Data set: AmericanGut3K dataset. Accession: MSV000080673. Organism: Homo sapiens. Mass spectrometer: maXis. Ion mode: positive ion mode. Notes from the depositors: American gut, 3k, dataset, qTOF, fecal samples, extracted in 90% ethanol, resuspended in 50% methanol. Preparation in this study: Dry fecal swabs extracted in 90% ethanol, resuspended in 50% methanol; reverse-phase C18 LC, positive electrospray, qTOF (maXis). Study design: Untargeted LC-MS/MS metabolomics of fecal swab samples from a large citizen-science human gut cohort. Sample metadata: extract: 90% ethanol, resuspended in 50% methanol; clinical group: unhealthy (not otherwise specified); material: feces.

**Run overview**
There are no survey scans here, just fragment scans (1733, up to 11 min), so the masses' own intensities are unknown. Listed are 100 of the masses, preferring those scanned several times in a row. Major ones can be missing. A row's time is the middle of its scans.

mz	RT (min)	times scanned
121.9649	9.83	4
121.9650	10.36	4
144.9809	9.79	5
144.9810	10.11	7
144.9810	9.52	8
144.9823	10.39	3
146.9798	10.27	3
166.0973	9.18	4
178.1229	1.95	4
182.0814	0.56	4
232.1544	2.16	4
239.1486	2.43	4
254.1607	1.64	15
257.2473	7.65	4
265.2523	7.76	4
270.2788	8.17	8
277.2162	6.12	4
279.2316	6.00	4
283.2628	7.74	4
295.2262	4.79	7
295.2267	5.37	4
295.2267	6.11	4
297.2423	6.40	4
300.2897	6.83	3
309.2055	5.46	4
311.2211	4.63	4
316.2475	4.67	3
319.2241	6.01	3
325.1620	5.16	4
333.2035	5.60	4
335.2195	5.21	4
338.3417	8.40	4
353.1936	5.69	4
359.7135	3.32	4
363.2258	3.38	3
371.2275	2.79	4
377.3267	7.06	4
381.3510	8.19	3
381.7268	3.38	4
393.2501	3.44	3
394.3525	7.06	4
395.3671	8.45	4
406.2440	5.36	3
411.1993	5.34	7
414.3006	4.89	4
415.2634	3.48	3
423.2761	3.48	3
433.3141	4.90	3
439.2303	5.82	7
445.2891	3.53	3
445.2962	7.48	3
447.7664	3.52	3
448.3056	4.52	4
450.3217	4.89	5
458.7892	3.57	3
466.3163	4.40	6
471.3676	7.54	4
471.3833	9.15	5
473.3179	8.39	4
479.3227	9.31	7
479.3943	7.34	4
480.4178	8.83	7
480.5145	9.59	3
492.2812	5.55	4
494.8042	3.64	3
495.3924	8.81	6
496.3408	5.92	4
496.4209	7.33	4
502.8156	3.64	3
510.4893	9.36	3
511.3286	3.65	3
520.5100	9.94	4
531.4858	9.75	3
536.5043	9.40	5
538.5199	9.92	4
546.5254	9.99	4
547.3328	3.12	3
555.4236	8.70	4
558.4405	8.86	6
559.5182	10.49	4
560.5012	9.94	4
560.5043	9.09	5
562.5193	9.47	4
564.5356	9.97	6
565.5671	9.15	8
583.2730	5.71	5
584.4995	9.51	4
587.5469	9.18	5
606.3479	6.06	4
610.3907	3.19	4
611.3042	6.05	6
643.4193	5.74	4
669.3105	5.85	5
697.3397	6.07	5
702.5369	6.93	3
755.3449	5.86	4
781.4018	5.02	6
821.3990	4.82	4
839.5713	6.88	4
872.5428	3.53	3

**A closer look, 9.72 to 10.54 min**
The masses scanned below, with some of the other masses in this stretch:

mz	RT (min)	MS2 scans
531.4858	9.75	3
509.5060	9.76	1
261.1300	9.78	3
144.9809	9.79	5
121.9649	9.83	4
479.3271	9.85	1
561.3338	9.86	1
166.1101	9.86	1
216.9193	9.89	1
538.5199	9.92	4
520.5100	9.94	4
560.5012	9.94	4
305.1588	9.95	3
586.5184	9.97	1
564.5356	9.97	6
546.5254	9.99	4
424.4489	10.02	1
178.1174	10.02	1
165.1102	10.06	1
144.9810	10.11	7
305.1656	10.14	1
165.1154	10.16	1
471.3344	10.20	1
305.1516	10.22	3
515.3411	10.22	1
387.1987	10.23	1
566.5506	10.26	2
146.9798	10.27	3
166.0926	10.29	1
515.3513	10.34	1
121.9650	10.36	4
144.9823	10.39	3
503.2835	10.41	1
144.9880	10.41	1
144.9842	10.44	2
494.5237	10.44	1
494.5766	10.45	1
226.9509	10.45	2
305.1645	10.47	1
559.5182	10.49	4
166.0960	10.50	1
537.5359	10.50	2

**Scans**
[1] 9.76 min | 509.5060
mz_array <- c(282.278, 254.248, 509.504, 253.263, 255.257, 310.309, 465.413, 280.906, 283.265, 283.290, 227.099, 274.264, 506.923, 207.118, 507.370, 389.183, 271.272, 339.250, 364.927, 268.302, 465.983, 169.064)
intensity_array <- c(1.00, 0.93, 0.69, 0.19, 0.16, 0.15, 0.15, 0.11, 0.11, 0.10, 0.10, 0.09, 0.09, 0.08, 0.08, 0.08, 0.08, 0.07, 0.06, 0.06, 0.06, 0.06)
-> Tentative composition C32H65N2O2+. This scan alone may not settle the call. Confidence 0.77.
Peaks:
m/z 509.504 precursor
m/z 310.309 C20H40NO+
m/z 282.278 C18H36NO+
m/z 271.272 C16H35N2O+
m/z 254.248 C16H32NO+
m/z 253.263 C16H33N2+
Structure candidates for C32H64N2O2 [M+H]+, most likely first:
N-[2-(tetradecanoylamino)ethyl]hexadecanamide, CCCCCCCCCCCCCCCC(=O)NCCNC(=O)CCCCCCCCCCCCC: 0.11
N-[4-(tetradecanoylamino)butyl]tetradecanamide, CCCCCCCCCCCCCC(=O)NCCCCNC(=O)CCCCCCCCCCCCC: 0.03
none of these: 0.86

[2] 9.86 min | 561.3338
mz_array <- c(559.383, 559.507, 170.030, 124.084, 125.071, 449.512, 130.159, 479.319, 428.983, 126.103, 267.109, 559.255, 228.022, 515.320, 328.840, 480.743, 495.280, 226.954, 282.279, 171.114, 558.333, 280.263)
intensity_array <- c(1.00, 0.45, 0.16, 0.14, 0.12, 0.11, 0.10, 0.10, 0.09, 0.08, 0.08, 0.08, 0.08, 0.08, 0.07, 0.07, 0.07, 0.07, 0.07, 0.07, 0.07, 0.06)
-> By mass alone: 130.159 C8H20N+, 125.071 C6H9N2O+. No formula scored well. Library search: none.

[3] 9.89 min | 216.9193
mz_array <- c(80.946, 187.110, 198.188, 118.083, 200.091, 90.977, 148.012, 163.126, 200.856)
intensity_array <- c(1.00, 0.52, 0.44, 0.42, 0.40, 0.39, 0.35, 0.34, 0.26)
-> Reads as inorganic or metal-containing ion. This scan alone may not settle the call. Confidence 0.77.

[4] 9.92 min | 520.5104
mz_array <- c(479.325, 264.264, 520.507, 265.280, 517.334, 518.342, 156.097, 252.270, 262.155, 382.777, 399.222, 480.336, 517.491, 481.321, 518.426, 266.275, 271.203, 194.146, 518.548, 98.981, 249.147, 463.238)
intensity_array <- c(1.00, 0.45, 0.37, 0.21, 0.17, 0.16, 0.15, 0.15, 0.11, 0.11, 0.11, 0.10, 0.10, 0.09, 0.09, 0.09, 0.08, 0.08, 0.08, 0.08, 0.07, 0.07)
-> Composition C34H66NO2+; not identified further. This scan alone may not settle the call. Some main peaks are unassigned, so the spectrum may be mixed.

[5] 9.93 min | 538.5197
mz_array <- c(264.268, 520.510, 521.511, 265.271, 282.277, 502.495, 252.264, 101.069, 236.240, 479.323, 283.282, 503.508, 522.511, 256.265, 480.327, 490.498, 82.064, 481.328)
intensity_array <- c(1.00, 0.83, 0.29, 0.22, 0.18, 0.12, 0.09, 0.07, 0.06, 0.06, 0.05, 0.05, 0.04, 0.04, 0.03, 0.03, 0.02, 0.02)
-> [M+H]+ of Cer 18:1;O2/16:0, C34H67NO3 (rule-based lipid annotation). Double-bond positions are not determined.
Peaks:
m/z 502.495 C34H64NO+
m/z 282.277 C18H36NO+
m/z 264.268 C18H34N+

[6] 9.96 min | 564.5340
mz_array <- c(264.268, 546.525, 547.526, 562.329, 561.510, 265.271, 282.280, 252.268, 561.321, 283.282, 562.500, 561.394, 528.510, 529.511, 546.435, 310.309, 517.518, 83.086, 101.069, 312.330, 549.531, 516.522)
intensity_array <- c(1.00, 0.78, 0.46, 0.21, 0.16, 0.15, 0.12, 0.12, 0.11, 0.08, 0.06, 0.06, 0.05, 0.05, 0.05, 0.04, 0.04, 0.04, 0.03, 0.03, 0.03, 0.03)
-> Cer 18:1;O2/18:1, C36H69NO3, [M+H]+; ceramide by its class-specific fragments. Double-bond positions are not determined.
Peaks:
m/z 546.525 C36H68NO2+
m/z 528.510 C36H66NO+
m/z 310.309 C20H40NO+
m/z 282.280 C18H36NO+
m/z 264.268 C18H34N+
m/z 252.268 C17H34N+

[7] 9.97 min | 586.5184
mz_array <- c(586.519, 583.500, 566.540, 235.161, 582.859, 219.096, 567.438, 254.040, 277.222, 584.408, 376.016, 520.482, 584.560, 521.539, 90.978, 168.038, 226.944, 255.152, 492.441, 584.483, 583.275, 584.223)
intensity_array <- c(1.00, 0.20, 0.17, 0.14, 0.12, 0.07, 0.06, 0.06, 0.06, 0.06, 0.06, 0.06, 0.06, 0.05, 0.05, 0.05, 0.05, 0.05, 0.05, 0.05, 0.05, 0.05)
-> Comes out with scan 6, and together they fit one molecule, C36H69NO3, as [M+H]+ there and [M+Na]+ here. Going by this scan only: Tentative composition C38H68NO3+. This scan alone may not settle the call.

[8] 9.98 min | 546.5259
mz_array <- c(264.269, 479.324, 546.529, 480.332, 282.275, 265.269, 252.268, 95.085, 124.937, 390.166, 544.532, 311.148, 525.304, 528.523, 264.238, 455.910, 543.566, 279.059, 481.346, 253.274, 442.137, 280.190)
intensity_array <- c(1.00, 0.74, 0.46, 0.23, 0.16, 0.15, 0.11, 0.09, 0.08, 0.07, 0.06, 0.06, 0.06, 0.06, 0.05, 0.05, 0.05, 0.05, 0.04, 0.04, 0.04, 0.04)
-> Comes out with scan 6, and the two masses fit one molecule, C36H69NO3, as [M+H]+ there and [M+H-H2O]+ here. The ion is then C36H68NO2+.

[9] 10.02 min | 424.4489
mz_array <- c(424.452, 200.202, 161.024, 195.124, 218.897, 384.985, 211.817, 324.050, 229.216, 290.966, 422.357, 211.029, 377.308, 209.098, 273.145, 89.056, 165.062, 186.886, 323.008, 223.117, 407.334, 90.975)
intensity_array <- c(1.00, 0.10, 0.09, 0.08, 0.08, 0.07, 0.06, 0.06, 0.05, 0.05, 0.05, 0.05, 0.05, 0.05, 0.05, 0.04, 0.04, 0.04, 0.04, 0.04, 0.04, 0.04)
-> Tentative composition C28H58NO+. This scan alone may not settle the call.

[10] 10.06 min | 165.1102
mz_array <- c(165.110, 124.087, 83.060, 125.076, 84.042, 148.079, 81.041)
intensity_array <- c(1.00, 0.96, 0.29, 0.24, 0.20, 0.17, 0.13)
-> Tentative composition C6H14N4Na+. The call may need more than this one scan. Confidence 0.73.
Peaks:
m/z 165.110 precursor
m/z 124.087 C6H10N3+
m/z 83.060 C4H7N2+
m/z 81.041 C2H6N2Na+

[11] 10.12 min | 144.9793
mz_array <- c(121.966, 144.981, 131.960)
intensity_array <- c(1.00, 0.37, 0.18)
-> Reads as inorganic or metal-containing ion. Confidence 0.80.

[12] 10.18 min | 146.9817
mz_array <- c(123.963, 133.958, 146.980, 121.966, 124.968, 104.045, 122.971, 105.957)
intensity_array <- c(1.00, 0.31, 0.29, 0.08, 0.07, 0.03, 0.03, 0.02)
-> Reads as inorganic or metal-containing ion. Confidence 0.80.

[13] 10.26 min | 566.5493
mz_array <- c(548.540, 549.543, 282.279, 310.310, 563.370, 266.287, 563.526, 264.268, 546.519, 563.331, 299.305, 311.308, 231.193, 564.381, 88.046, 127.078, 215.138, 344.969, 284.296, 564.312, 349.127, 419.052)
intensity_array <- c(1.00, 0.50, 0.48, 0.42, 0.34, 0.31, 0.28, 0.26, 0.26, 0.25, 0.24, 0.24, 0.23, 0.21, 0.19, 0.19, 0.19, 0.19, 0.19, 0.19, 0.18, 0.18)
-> Formula candidates: C36H72NO3+, score 0.92. The first would be C36H71NO3 as [M+H]+. Assuming C36H72NO3+: fragment formulas: 548.540 C36H70NO2+, 310.310 C20H40NO+, 282.279 C18H36NO+, 264.268 C18H34N+. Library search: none.

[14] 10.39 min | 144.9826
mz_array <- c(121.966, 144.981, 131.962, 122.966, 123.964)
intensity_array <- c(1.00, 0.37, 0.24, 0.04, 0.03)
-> Reads as inorganic or metal-containing ion. Confidence 0.80.

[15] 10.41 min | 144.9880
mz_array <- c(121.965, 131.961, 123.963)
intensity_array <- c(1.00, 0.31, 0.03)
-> Reads as inorganic or metal-containing ion. Confidence 0.80.

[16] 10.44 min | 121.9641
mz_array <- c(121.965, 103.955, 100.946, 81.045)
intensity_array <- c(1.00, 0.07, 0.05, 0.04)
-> Reads as inorganic or metal-containing ion. This scan alone may not settle the call. Confidence 0.70.

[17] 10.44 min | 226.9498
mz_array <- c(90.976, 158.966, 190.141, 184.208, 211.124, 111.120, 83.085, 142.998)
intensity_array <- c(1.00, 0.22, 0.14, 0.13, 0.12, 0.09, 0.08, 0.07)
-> Reads as salt cluster ion. This scan alone may not settle the call. Confidence 0.91.

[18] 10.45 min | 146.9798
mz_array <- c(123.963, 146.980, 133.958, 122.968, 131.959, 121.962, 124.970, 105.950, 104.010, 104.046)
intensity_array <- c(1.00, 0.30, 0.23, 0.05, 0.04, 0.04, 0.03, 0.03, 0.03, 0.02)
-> Reads as inorganic or metal-containing ion. Confidence 0.80.

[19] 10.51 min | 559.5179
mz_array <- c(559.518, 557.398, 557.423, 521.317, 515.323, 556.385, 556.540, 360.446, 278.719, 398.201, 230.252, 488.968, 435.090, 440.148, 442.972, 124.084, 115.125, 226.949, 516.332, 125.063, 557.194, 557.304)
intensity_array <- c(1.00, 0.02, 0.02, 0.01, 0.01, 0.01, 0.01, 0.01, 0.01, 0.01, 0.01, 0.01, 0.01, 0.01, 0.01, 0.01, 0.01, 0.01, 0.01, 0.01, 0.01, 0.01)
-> Tentative composition C34H68N2NaO2+. Another ion of the same compound would help confirm this.

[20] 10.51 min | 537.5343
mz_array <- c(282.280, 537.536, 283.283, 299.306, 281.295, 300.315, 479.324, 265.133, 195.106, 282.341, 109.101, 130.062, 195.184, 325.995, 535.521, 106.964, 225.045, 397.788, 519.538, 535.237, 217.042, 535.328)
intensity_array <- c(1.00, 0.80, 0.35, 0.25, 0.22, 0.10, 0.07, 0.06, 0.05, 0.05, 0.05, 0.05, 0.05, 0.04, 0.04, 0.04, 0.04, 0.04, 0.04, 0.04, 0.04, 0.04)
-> Tentative composition C34H69N2O2+.

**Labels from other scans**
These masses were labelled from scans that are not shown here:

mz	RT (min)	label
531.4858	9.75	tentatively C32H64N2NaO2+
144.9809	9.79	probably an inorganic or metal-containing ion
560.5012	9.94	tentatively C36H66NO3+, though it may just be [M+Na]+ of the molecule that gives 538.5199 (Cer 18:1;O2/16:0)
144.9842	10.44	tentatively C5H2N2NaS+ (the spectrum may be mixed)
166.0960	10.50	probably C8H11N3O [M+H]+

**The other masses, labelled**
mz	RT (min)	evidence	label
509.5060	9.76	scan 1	tentatively C32H65N2O2+
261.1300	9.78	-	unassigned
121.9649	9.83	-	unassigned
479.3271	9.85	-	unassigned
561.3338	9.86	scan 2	unassigned
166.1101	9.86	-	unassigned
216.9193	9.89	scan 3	probably an inorganic or metal-containing ion
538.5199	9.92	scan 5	Cer 18:1;O2/16:0, C34H67NO3 [M+H]+
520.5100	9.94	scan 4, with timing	probably [M+H-H2O]+ of the molecule that gives 538.5199 (Cer 18:1;O2/16:0)
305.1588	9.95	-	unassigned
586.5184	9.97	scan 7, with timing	tentatively C38H68NO3+, though it may just be [M+Na]+ of the molecule that gives 564.5356 (Cer 18:1;O2/18:1)
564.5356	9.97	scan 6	Cer 18:1;O2/18:1, C36H69NO3 [M+H]+
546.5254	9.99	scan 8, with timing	probably [M+H-H2O]+ of the molecule that gives 564.5356 (Cer 18:1;O2/18:1)
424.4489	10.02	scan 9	tentatively C28H58NO+
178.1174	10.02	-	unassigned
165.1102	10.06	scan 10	tentatively C6H14N4Na+
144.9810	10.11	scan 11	probably an inorganic or metal-containing ion
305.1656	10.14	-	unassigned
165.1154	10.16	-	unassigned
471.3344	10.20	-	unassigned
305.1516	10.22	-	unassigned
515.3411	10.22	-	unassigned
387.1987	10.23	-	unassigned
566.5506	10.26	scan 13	unassigned
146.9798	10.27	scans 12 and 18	probably an inorganic or metal-containing ion
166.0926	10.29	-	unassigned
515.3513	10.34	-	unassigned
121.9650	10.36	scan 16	probably an inorganic or metal-containing ion
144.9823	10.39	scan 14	probably an inorganic or metal-containing ion
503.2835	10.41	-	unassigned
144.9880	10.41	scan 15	probably an inorganic or metal-containing ion
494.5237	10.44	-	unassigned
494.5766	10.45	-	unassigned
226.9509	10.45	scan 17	probably a salt cluster ion
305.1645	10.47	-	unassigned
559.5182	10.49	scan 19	tentatively C34H68N2NaO2+
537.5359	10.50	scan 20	tentatively C34H69N2O2+

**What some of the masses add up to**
- At 9.92 min, 2 masses probably come from one molecule, Cer 18:1;O2/16:0 (C34H67NO3): 538.5199 [M+H]+ and 520.5100 [M+H-H2O]+.
- At 9.97 min, 2 masses probably come from one molecule, Cer 18:1;O2/18:1 (C36H69NO3): 564.5356 [M+H]+ and 546.5254 [M+H-H2O]+.